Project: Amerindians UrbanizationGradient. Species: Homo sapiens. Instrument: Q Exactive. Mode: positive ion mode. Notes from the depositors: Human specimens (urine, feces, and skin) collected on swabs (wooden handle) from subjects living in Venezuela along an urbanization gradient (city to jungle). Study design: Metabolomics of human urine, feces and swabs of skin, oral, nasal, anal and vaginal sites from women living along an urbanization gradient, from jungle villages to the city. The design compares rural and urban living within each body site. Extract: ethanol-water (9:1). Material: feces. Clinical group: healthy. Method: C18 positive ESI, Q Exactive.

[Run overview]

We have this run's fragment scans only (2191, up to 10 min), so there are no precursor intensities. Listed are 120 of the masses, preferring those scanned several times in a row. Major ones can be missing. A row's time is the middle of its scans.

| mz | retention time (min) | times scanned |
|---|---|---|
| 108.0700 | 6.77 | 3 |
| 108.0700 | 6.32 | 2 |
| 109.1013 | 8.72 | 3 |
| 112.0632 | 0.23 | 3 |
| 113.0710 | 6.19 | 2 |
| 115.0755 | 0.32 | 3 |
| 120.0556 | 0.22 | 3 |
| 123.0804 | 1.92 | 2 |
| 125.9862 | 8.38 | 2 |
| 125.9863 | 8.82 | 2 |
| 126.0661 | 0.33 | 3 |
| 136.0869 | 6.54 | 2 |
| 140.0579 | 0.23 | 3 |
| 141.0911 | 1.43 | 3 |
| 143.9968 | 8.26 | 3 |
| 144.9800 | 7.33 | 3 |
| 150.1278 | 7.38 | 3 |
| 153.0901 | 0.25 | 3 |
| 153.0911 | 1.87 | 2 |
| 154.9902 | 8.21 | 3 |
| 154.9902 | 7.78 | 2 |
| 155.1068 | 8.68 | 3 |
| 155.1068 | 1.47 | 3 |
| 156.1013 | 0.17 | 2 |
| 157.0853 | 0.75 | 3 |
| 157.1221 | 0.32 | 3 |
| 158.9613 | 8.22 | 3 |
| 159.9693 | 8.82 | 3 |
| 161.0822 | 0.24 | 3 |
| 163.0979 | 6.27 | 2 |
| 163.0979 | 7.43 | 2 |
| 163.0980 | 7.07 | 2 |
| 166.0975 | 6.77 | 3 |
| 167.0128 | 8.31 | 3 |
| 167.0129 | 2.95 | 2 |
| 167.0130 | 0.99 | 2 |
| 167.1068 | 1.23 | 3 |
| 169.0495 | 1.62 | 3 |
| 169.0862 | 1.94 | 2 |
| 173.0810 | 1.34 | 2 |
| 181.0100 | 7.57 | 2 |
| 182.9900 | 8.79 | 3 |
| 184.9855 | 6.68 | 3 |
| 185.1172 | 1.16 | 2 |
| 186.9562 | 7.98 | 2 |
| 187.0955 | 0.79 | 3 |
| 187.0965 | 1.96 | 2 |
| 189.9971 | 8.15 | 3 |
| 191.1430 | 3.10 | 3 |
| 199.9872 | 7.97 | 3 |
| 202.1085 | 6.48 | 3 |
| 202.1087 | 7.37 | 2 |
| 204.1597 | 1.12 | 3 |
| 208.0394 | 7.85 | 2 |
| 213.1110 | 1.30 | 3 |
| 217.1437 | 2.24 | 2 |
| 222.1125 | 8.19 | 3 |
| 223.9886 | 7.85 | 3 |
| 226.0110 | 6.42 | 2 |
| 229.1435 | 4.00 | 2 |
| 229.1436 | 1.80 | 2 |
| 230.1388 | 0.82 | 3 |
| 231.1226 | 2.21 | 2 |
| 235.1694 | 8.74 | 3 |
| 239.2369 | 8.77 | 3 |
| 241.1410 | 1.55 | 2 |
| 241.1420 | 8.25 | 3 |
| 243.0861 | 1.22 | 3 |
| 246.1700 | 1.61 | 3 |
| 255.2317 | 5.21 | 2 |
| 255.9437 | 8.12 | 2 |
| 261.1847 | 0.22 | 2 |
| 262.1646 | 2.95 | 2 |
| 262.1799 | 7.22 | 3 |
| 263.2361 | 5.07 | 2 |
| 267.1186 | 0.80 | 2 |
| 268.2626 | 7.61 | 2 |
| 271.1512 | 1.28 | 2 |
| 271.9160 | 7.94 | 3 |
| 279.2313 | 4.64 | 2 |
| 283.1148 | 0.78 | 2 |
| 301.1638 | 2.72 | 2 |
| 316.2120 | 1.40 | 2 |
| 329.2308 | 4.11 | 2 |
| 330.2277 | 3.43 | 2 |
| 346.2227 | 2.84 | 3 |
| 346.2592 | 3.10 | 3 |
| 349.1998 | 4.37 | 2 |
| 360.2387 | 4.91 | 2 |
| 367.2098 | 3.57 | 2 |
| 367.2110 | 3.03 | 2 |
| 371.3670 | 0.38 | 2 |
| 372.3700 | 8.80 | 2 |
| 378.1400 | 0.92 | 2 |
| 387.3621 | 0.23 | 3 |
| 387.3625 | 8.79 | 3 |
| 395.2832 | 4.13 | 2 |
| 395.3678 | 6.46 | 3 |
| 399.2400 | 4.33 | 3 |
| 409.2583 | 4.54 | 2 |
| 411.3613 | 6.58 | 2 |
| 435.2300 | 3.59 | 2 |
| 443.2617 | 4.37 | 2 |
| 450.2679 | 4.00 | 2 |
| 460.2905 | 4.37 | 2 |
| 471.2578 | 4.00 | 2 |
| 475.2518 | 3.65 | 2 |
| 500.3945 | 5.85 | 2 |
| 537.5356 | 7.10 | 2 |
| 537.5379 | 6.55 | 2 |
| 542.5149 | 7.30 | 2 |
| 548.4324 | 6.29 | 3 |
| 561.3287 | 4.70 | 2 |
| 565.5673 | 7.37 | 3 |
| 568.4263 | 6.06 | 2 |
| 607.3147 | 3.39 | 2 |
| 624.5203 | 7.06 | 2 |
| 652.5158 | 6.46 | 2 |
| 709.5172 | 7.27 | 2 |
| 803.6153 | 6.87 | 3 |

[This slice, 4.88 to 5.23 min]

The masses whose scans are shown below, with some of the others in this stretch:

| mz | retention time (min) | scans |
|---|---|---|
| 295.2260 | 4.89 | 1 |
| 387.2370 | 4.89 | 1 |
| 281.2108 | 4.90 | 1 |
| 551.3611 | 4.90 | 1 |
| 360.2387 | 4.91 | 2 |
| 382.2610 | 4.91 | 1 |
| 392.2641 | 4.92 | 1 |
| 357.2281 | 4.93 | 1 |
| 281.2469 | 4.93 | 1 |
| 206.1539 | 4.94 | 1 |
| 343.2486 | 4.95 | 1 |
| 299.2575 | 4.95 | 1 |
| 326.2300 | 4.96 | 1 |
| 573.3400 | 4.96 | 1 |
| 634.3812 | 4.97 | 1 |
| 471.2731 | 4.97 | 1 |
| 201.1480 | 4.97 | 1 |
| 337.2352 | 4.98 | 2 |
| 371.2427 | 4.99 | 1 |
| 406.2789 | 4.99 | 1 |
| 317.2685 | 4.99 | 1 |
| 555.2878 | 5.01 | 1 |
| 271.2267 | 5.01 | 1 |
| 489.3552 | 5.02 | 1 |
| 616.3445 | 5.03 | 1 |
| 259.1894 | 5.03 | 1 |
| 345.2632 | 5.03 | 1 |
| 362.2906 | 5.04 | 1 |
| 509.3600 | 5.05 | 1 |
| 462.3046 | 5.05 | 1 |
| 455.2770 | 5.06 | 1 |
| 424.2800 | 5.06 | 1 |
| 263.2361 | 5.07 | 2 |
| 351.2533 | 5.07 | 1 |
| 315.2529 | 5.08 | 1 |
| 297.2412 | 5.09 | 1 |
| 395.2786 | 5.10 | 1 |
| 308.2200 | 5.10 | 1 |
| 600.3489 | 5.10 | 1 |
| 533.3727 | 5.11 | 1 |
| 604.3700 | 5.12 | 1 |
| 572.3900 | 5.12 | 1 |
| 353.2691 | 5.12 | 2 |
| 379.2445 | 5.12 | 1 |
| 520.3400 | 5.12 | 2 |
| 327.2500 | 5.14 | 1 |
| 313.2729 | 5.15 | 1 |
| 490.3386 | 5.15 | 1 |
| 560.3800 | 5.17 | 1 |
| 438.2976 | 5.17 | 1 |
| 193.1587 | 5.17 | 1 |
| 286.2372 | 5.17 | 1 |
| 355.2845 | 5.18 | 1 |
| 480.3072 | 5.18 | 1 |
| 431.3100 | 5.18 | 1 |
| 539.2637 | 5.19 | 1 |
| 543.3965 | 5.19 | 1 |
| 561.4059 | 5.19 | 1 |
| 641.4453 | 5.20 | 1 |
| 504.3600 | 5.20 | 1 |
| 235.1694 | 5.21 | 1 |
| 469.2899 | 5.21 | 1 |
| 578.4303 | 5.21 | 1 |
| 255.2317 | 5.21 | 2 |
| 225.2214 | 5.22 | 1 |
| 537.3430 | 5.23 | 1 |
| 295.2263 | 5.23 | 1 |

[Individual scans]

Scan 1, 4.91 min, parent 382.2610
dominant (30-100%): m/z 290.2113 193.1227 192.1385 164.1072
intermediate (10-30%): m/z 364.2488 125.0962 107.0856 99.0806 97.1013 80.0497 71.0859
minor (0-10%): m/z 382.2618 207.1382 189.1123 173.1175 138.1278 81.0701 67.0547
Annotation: Likely formula C21H35NO5 ([M+H]+, ion C21H36NO5+).
Annotated peaks: 382.2618: C21H36NO5+ (precursor) | 364.2488: C21H34NO4+ | 290.2113: C18H28NO2+ | 207.1382: C13H19O2+ | 193.1227: C12H17O2+ | 192.1385: C12H18NO+ | 189.1123: C9H17O4+ | 173.1175: C9H17O3+ | 164.1072: C10H14NO+ | 138.1278: C9H16N+ | 107.0856: C8H11+ | 99.0806: C6H11O+ | 97.1013: C7H13+ | 81.0701: C6H9+ | 80.0497: C5H6N+ | 71.0859: C5H11+ | 67.0547: C5H7+

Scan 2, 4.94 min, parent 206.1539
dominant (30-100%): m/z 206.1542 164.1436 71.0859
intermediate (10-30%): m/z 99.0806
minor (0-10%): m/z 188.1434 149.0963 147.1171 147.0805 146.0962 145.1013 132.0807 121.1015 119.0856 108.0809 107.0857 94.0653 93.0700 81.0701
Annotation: The ion is C13H20NO+.
Annotated peaks: 206.1542: C13H20NO+ (precursor) | 188.1434: C13H18N+ | 164.1436: C11H18N+ | 149.0963: C10H13O+ | 147.1171: C11H15+ | 147.0805: C10H11O+ | 146.0962: C10H12N+ | 145.1013: C11H13+ | 132.0807: C9H10N+ | 119.0856: C9H11+ | 108.0809: C7H10N+ | 107.0857: C8H11+ | 99.0806: C6H11O+ | 94.0653: C6H8N+ | 93.0700: C7H9+ | 81.0701: C6H9+ | 71.0859: C5H11+

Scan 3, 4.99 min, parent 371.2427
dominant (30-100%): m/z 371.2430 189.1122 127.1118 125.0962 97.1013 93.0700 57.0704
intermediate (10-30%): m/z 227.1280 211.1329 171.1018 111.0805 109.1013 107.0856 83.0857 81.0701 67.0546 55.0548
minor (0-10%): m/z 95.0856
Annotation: Tentative composition C20H35O6+.
Annotated peaks: 371.2430: C20H35O6+ (precursor) | 227.1280: C12H19O4+ | 211.1329: C12H19O3+ | 189.1122: C9H17O4+ | 171.1018: C9H15O3+ | 127.1118: C8H15O+ | 111.0805: C7H11O+ | 109.1013: C8H13+ | 107.0856: C8H11+ | 97.1013: C7H13+ | 95.0856: C7H11+ | 93.0700: C7H9+ | 83.0857: C6H11+ | 81.0701: C6H9+ | 67.0546: C5H7+ | 57.0704: C4H9+ | 55.0548: C4H7+

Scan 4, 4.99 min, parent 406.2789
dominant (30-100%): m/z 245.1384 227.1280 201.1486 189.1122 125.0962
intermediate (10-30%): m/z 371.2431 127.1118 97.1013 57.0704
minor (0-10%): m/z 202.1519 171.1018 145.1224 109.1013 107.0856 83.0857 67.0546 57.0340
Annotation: Tentative composition C20H40NO7+.
Annotated peaks: 371.2431: C20H35O6+ | 245.1384: C12H21O5+ | 201.1486: C11H21O3+ | 189.1122: C9H17O4+ | 171.1018: C9H15O3+ | 145.1224: C8H17O2+ | 127.1118: C8H15O+ | 109.1013: C8H13+ | 107.0856: C8H11+ | 97.1013: C7H13+ | 83.0857: C6H11+ | 67.0546: C5H7+ | 57.0704: C4H9+ | 57.0340: C3H5O+

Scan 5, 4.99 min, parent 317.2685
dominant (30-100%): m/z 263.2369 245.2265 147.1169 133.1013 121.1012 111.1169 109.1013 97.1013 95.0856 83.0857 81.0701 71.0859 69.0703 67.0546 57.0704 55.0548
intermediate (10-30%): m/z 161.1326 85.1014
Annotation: Likely formula C18H36O4 ([M+H]+, ion C18H37O4+). Likely class: Fatty Acyls.
Annotated peaks: 263.2369: C18H31O+ | 245.2265: C18H29+ | 161.1326: C12H17+ | 147.1169: C11H15+ | 111.1169: C8H15+ | 109.1013: C8H13+ | 97.1013: C7H13+ | 95.0856: C7H11+ | 85.1014: C6H13+ | 83.0857: C6H11+ | 81.0701: C6H9+ | 71.0859: C5H11+ | 69.0703: C5H9+ | 67.0546: C5H7+ | 57.0704: C4H9+ | 55.0548: C4H7+

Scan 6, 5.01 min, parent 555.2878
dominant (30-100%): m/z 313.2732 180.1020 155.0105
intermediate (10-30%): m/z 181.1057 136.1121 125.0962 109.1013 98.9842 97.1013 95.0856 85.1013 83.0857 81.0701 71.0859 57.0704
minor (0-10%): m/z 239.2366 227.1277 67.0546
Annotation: Fragments with one fitting formula: 136.1121 C9H14N+, 109.1013 C8H13+, 97.1013 C7H13+, 95.0856 C7H11+, 85.1013 C6H13+, 83.0857 C6H11+, 81.0701 C6H9+, 71.0859 C5H11+, 67.0546 C5H7+, 57.0704 C4H9+. No formula scored well. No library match.

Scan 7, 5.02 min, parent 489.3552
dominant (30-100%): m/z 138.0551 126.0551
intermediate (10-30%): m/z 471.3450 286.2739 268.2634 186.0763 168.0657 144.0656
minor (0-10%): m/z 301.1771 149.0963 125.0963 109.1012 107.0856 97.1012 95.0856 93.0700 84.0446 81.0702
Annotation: The ion is C30H49O5+. This scan alone may not settle the call. Much of the strong signal is not assigned to this ion.

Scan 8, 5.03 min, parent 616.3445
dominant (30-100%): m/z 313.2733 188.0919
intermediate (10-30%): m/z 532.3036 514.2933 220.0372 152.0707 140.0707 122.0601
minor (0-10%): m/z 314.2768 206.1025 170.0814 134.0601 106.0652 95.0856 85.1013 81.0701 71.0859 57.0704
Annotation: Likely formula C27H54NO12P ([M+H]+, ion C27H55NO12P+). Likely class: Glycerophospholipids.
Candidates for C27H54NO12P [M+H]+, with the chance of each: CCCCCCCCCCCCCCCC(=O)OCC(O)COP(=O)(O)OCCNCC1(O)OCC(O)C(O)C1O, p=0.24 | CCCCCCCCCCCCCCCC(=O)OC(CO)COP(=O)(O)OCCNCC1(O)OCC(O)C(O)C1O, p=0.09 | none of these, p=0.67
Annotated peaks: 532.3036: C26H47NO8P+ | 514.2933: C26H45NO7P+ | 313.2733: C19H37O3+ | 220.0372: C7H11NO5P+ | 206.1025: C8H16NO5+ | 188.0919: C8H14NO4+ | 170.0814: C8H12NO3+ | 152.0707: C8H10NO2+ | 140.0707: C7H10NO2+ | 134.0601: C8H8NO+ | 122.0601: C7H8NO+ | 106.0652: C7H8N+ | 95.0856: C7H11+ | 85.1013: C6H13+ | 81.0701: C6H9+ | 71.0859: C5H11+ | 57.0704: C4H9+

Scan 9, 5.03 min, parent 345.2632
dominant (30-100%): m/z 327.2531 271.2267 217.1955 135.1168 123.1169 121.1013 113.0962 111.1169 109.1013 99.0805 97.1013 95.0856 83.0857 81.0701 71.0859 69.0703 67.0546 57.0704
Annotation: Likely formula C19H36O5 ([M+H]+, ion C19H37O5+).
Annotated peaks: 327.2531: C19H35O4+ | 271.2267: C16H31O3+ | 217.1955: C16H25+ | 135.1168: C10H15+ | 123.1169: C9H15+ | 113.0962: C7H13O+ | 111.1169: C8H15+ | 109.1013: C8H13+ | 99.0805: C6H11O+ | 97.1013: C7H13+ | 95.0856: C7H11+ | 83.0857: C6H11+ | 81.0701: C6H9+ | 71.0859: C5H11+ | 69.0703: C5H9+ | 67.0546: C5H7+ | 57.0704: C4H9+

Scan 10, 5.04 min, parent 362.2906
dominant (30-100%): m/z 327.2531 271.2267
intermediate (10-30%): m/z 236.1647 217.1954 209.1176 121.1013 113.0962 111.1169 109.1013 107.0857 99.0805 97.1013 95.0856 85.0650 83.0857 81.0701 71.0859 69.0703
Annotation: Comes out with scan 9, and the two masses fit one molecule, C19H36O5, as [M+H]+ there and [M+NH4]+ here. Tentatively the lipid MG 16:1;O (C19H36O5, [M+NH4]+).
Annotated peaks: 327.2531: C19H35O4+ | 271.2267: C16H31O3+ | 217.1954: C16H25+ | 113.0962: C7H13O+ | 111.1169: C8H15+ | 109.1013: C8H13+ | 107.0857: C8H11+ | 99.0805: C6H11O+ | 97.1013: C7H13+ | 95.0856: C7H11+ | 85.0650: C5H9O+ | 83.0857: C6H11+ | 81.0701: C6H9+ | 71.0859: C5H11+ | 69.0703: C5H9+

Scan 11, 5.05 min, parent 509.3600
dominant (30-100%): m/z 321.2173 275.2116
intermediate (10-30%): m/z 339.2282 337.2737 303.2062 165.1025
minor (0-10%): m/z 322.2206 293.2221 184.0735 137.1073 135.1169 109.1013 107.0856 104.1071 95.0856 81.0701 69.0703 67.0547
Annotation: Fragments with one fitting formula: 137.1073 C8H13N2+, 109.1013 C8H13+, 107.0856 C8H11+, 95.0856 C7H11+, 81.0701 C6H9+, 69.0703 C5H9+. Formula candidates: C28H49N2O6+, score 0.15. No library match.

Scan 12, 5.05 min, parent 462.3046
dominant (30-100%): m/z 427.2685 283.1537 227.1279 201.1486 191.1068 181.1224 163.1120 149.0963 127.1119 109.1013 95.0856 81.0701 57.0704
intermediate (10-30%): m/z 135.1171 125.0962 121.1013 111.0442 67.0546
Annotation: Likely formula C23H40O8 ([M+NH4]+, ion C23H44NO8+).
Annotated peaks: 427.2685: C23H39O7+ | 227.1279: C12H19O4+ | 201.1486: C11H21O3+ | 191.1068: C12H15O2+ | 181.1224: C11H17O2+ | 163.1120: C11H15O+ | 149.0963: C10H13O+ | 135.1171: C10H15+ | 127.1119: C8H15O+ | 111.0442: C6H7O2+ | 109.1013: C8H13+ | 95.0856: C7H11+ | 81.0701: C6H9+ | 67.0546: C5H7+ | 57.0704: C4H9+

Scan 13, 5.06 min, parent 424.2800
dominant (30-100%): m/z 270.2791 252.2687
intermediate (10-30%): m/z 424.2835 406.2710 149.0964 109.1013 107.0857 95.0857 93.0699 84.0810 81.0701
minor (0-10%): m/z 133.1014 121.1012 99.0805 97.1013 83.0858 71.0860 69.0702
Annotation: Likely the lipid LPE O-15:1 (C20H42NO6P, [M+H]+).
Annotated peaks: 424.2835: C20H43NO6P+ (precursor) | 406.2710: C20H41NO5P+ | 270.2791: C17H36NO+ | 252.2687: C17H34N+ | 149.0964: C10H13O+ | 109.1013: C8H13+ | 107.0857: C8H11+ | 99.0805: C6H11O+ | 97.1013: C7H13+ | 95.0857: C7H11+ | 93.0699: C7H9+ | 84.0810: C5H10N+ | 83.0858: C6H11+ | 81.0701: C6H9+ | 71.0860: C5H11+ | 69.0702: C5H9+

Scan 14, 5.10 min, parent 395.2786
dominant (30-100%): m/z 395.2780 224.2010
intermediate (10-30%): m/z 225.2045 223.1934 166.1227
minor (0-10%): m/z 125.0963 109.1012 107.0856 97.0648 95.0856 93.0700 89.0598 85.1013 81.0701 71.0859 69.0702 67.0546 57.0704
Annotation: Tentative composition C23H39O5+.

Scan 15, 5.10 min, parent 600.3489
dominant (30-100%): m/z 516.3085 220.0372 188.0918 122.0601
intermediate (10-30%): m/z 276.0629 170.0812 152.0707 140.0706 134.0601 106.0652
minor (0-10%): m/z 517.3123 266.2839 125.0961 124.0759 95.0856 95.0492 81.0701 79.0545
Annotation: Fragments with one fitting formula: 106.0652 C7H8N+, 95.0856 C7H11+, 81.0701 C6H9+, 79.0545 C6H7+. Formula candidates: C27H55NO11P+, score 0.11. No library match.

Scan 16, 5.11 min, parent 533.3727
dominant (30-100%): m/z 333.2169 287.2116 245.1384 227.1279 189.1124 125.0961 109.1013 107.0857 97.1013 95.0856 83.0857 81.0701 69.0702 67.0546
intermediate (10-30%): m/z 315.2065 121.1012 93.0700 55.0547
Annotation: Fragments with one fitting formula: 109.1013 C8H13+, 107.0857 C8H11+, 97.1013 C7H13+, 95.0856 C7H11+, 93.0700 C7H9+, 83.0857 C6H11+, 81.0701 C6H9+, 69.0702 C5H9+, 67.0546 C5H7+, 55.0547 C4H7+. No formula scored well. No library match.

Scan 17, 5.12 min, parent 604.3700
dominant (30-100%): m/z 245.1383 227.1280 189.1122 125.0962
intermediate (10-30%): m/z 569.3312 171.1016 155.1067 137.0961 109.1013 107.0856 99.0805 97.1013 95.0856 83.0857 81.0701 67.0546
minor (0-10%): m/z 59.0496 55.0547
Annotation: Tentative composition C30H54NO11+.
Annotated peaks: 569.3312: C30H49O10+ | 245.1383: C12H21O5+ | 227.1280: C12H19O4+ | 189.1122: C9H17O4+ | 171.1016: C9H15O3+ | 155.1067: C9H15O2+ | 137.0961: C9H13O+ | 109.1013: C8H13+ | 107.0856: C8H11+ | 99.0805: C6H11O+ | 97.1013: C7H13+ | 95.0856: C7H11+ | 83.0857: C6H11+ | 81.0701: C6H9+ | 67.0546: C5H7+ | 59.0496: C3H7O+ | 55.0547: C4H7+

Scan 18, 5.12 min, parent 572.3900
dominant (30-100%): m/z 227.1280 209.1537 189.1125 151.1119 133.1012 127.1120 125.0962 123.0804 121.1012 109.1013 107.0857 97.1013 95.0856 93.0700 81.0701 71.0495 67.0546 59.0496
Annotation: Fragments with one fitting formula: 109.1013 C8H13+, 107.0857 C8H11+, 97.1013 C7H13+, 95.0856 C7H11+, 93.0700 C7H9+, 81.0701 C6H9+, 71.0495 C4H7O+, 67.0546 C5H7+, 59.0496 C3H7O+. Formula candidates: C29H54N3O8+, score 0.15. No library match.

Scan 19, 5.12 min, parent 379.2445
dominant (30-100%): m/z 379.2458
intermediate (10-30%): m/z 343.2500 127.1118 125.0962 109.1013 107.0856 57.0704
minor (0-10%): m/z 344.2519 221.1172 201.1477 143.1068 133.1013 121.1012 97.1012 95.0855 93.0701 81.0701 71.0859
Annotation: Fragments with one fitting formula: 109.1013 C8H13+, 107.0856 C8H11+, 97.1012 C7H13+, 95.0855 C7H11+, 93.0701 C7H9+, 81.0701 C6H9+, 71.0859 C5H11+, 57.0704 C4H9+. Formula candidates: C17H35N2O7+, score 0.49; C20H36NaO5+, score 0.12. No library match.

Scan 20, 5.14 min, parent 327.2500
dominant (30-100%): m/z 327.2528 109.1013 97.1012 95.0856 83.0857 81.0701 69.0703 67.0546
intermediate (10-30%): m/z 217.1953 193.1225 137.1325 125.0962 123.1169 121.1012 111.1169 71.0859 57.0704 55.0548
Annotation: Fragments with one fitting formula: 123.1169 C9H15+, 111.1169 C8H15+, 109.1013 C8H13+, 97.1012 C7H13+, 95.0856 C7H11+, 83.0857 C6H11+, 81.0701 C6H9+, 71.0859 C5H11+, 69.0703 C5H9+, 67.0546 C5H7+, 57.0704 C4H9+, 55.0548 C4H7+. No formula scored well. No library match. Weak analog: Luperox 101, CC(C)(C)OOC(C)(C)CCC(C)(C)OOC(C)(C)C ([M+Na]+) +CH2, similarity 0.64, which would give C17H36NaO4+.

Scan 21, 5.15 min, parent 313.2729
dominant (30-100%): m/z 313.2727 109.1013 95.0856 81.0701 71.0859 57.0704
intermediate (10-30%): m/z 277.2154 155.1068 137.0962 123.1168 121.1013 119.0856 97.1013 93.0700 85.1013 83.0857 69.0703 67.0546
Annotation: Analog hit: FA 18:1 | [M+H]+ | delta +30.0106 | +CH2O. Formula C19H36O3, [M+H]+. The scaffold is a hypothesis.
Annotated peaks: 313.2727: C19H37O3+ (precursor) | 155.1068: C9H15O2+ | 137.0962: C9H13O+ | 123.1168: C9H15+ | 119.0856: C9H11+ | 109.1013: C8H13+ | 97.1013: C7H13+ | 95.0856: C7H11+ | 93.0700: C7H9+ | 85.1013: C6H13+ | 83.0857: C6H11+ | 81.0701: C6H9+ | 71.0859: C5H11+ | 69.0703: C5H9+ | 67.0546: C5H7+ | 57.0704: C4H9+

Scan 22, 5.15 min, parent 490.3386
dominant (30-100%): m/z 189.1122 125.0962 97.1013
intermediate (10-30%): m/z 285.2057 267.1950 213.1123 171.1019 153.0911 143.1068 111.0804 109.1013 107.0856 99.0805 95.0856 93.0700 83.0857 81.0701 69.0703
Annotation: Fragments with one fitting formula: 109.1013 C8H13+, 107.0856 C8H11+, 97.1013 C7H13+, 95.0856 C7H11+, 93.0700 C7H9+, 83.0857 C6H11+, 81.0701 C6H9+, 69.0703 C5H9+. Formula candidates: C25H48NO8+, score 0.33. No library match.

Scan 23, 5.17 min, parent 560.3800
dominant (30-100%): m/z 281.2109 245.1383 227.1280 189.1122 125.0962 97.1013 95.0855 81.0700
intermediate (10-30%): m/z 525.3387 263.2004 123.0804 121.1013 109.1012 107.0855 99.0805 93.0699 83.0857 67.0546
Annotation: Fragments with one fitting formula: 109.1012 C8H13+, 107.0855 C8H11+, 97.1013 C7H13+, 95.0855 C7H11+, 93.0699 C7H9+, 83.0857 C6H11+, 81.0700 C6H9+, 67.0546 C5H7+. Formula candidates: C29H54NO9+, score 0.45. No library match.

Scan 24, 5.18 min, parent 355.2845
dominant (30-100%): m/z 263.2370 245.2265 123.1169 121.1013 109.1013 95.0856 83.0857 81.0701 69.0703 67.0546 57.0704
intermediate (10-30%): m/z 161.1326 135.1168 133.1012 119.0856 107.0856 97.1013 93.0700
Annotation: The ion is C21H39O4+.
Annotated peaks: 263.2370: C18H31O+ | 245.2265: C18H29+ | 161.1326: C12H17+ | 135.1168: C10H15+ | 123.1169: C9H15+ | 119.0856: C9H11+ | 109.1013: C8H13+ | 107.0856: C8H11+ | 97.1013: C7H13+ | 95.0856: C7H11+ | 93.0700: C7H9+ | 83.0857: C6H11+ | 81.0701: C6H9+ | 69.0703: C5H9+ | 67.0546: C5H7+ | 57.0704: C4H9+

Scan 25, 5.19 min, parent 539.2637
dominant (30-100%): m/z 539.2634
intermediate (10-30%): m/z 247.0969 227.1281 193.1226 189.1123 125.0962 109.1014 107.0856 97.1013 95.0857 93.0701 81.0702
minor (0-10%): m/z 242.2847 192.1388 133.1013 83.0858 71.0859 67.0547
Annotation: Fragments with one fitting formula: 109.1014 C8H13+, 107.0856 C8H11+, 97.1013 C7H13+, 95.0857 C7H11+, 93.0701 C7H9+, 83.0858 C6H11+, 81.0702 C6H9+, 71.0859 C5H11+, 67.0547 C5H7+. No formula scored well. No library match.

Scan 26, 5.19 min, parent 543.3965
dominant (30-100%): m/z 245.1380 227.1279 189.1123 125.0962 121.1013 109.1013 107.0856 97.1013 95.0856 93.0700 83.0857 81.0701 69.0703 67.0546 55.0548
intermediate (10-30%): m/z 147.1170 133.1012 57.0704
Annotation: Likely formula C26H52O10 ([M+NH4]+, ion C26H56NO10+). The selected precursor is its M+1 isotope peak.

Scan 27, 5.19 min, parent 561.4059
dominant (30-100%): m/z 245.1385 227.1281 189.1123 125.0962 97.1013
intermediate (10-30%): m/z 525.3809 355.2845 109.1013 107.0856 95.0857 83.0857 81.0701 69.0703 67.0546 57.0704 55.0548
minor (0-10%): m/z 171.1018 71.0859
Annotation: Fragments with one fitting formula: 109.1013 C8H13+, 107.0856 C8H11+, 97.1013 C7H13+, 95.0857 C7H11+, 83.0857 C6H11+, 81.0701 C6H9+, 71.0859 C5H11+, 69.0703 C5H9+, 67.0546 C5H7+, 57.0704 C4H9+, 55.0548 C4H7+. No formula scored well. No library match.

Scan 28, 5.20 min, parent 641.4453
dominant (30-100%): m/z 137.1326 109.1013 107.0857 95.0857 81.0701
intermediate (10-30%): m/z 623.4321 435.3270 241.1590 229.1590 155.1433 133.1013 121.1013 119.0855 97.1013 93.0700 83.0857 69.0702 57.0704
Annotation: Tentative composition C39H61O7+. Another ion of the same compound would help confirm this.
Annotated peaks: 623.4321: C39H59O6+ | 435.3270: C30H43O2+ | 241.1590: C17H21O+ | 229.1590: C16H21O+ | 155.1433: C10H19O+ | 137.1326: C10H17+ | 119.0855: C9H11+ | 109.1013: C8H13+ | 107.0857: C8H11+ | 97.1013: C7H13+ | 95.0857: C7H11+ | 93.0700: C7H9+ | 83.0857: C6H11+ | 81.0701: C6H9+ | 69.0702: C5H9+ | 57.0704: C4H9+

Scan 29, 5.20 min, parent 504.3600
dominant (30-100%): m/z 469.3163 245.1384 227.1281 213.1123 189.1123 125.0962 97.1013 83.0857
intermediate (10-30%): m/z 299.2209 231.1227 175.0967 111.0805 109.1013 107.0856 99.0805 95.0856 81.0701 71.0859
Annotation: Fragments with one fitting formula: 109.1013 C8H13+, 107.0856 C8H11+, 97.1013 C7H13+, 95.0856 C7H11+, 83.0857 C6H11+, 81.0701 C6H9+, 71.0859 C5H11+. No formula scored well. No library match.

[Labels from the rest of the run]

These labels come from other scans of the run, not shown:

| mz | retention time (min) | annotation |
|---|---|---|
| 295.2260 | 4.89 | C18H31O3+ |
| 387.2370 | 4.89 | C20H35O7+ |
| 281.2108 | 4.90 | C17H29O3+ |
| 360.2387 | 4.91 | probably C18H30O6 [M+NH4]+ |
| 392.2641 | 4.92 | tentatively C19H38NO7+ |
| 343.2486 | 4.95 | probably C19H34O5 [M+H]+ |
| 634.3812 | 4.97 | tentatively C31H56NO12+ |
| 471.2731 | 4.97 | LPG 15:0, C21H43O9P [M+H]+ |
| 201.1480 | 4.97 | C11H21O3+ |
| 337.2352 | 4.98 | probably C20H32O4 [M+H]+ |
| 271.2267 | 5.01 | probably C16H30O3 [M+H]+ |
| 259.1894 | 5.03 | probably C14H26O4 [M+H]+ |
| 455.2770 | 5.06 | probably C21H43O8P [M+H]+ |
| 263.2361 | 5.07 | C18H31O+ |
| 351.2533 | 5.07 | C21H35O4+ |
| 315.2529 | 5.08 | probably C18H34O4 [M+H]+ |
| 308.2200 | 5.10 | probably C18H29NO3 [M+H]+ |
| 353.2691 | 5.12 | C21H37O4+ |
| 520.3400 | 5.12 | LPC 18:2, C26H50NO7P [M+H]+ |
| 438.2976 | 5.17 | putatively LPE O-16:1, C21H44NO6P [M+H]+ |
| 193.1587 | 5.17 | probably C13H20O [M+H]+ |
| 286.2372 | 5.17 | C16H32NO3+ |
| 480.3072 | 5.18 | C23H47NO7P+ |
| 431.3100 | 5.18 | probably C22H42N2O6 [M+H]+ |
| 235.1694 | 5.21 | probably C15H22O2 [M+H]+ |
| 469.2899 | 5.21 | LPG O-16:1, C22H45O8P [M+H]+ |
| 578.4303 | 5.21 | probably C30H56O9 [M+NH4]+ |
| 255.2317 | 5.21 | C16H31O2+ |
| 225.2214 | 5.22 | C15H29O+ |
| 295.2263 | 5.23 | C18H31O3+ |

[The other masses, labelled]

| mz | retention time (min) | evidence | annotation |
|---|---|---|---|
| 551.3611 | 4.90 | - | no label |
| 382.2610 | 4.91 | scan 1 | probably C21H35NO5 [M+H]+ |
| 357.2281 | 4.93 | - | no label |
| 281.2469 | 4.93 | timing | probably [M+H-2H2O]+ of the molecule that gives 317.2685 (C18H36O4) |
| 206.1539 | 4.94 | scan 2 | C13H20NO+ |
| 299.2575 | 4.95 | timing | probably [M+H-H2O]+ of the molecule that gives 317.2685 (C18H36O4) |
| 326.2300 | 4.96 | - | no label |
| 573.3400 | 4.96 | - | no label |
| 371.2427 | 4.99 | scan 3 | tentatively C20H35O6+ |
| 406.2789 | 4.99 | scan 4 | tentatively C20H40NO7+ |
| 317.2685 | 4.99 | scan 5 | probably C18H36O4 [M+H]+ |
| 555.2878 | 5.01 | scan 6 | no label |
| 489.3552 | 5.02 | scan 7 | probably C30H49O5+ (the spectrum may be mixed) |
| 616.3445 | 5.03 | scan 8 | probably C27H54NO12P [M+H]+ |
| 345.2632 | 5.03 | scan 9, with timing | probably [M+H]+ of the molecule that gives 362.2906 (tentatively MG 16:1;O) |
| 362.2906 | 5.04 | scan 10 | tentatively MG 16:1;O, C19H36O5 [M+NH4]+ |
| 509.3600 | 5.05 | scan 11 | no label |
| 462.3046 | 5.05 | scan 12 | probably C23H40O8 [M+NH4]+ |
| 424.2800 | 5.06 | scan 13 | likely LPE O-15:1, C20H42NO6P [M+H]+ |
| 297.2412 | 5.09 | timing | probably [M+H-H2O]+ of the molecule that gives 315.2529 (C18H34O4) |
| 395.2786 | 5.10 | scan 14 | tentatively C23H39O5+ |
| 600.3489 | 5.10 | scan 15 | no label |
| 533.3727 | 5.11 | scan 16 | no label |
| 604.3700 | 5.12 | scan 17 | tentatively C30H54NO11+ |
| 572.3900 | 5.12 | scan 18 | no label |
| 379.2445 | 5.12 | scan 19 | no label |
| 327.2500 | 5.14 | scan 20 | no label |
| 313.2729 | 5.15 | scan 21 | probably C19H36O3 [M+H]+ |
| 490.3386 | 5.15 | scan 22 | no label |
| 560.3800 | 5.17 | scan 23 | no label |
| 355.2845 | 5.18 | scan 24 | C21H39O4+ |
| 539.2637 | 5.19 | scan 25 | no label |
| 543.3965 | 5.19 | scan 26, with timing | probably [M+H-H2O]+ of the molecule that gives 578.4303 (C30H56O9) |
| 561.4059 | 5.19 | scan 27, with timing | probably [M+H]+ of the molecule that gives 578.4303 (C30H56O9) |
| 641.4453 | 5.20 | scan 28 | tentatively C39H61O7+ |
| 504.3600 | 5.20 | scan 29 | no label |
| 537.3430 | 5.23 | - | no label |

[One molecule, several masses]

- At 4.99 min, 3 masses probably come from one molecule, C18H36O4: 317.2685 [M+H]+, 299.2575 [M+H-H2O]+ and 281.2469 [M+H-2H2O]+.
- At 5.04 min, 2 masses probably come from one molecule, tentatively MG 16:1;O (C19H36O5): 362.2906 [M+NH4]+ and 345.2632 [M+H]+.
- At 5.08 min, 2 masses probably come from one molecule, C18H34O4: 315.2529 [M+H]+ and 297.2412 [M+H-H2O]+.
- At 5.21 min, 3 masses probably come from one molecule, C30H56O9: 578.4303 [M+NH4]+, 561.4059 [M+H]+ and 543.3965 [M+H-H2O]+.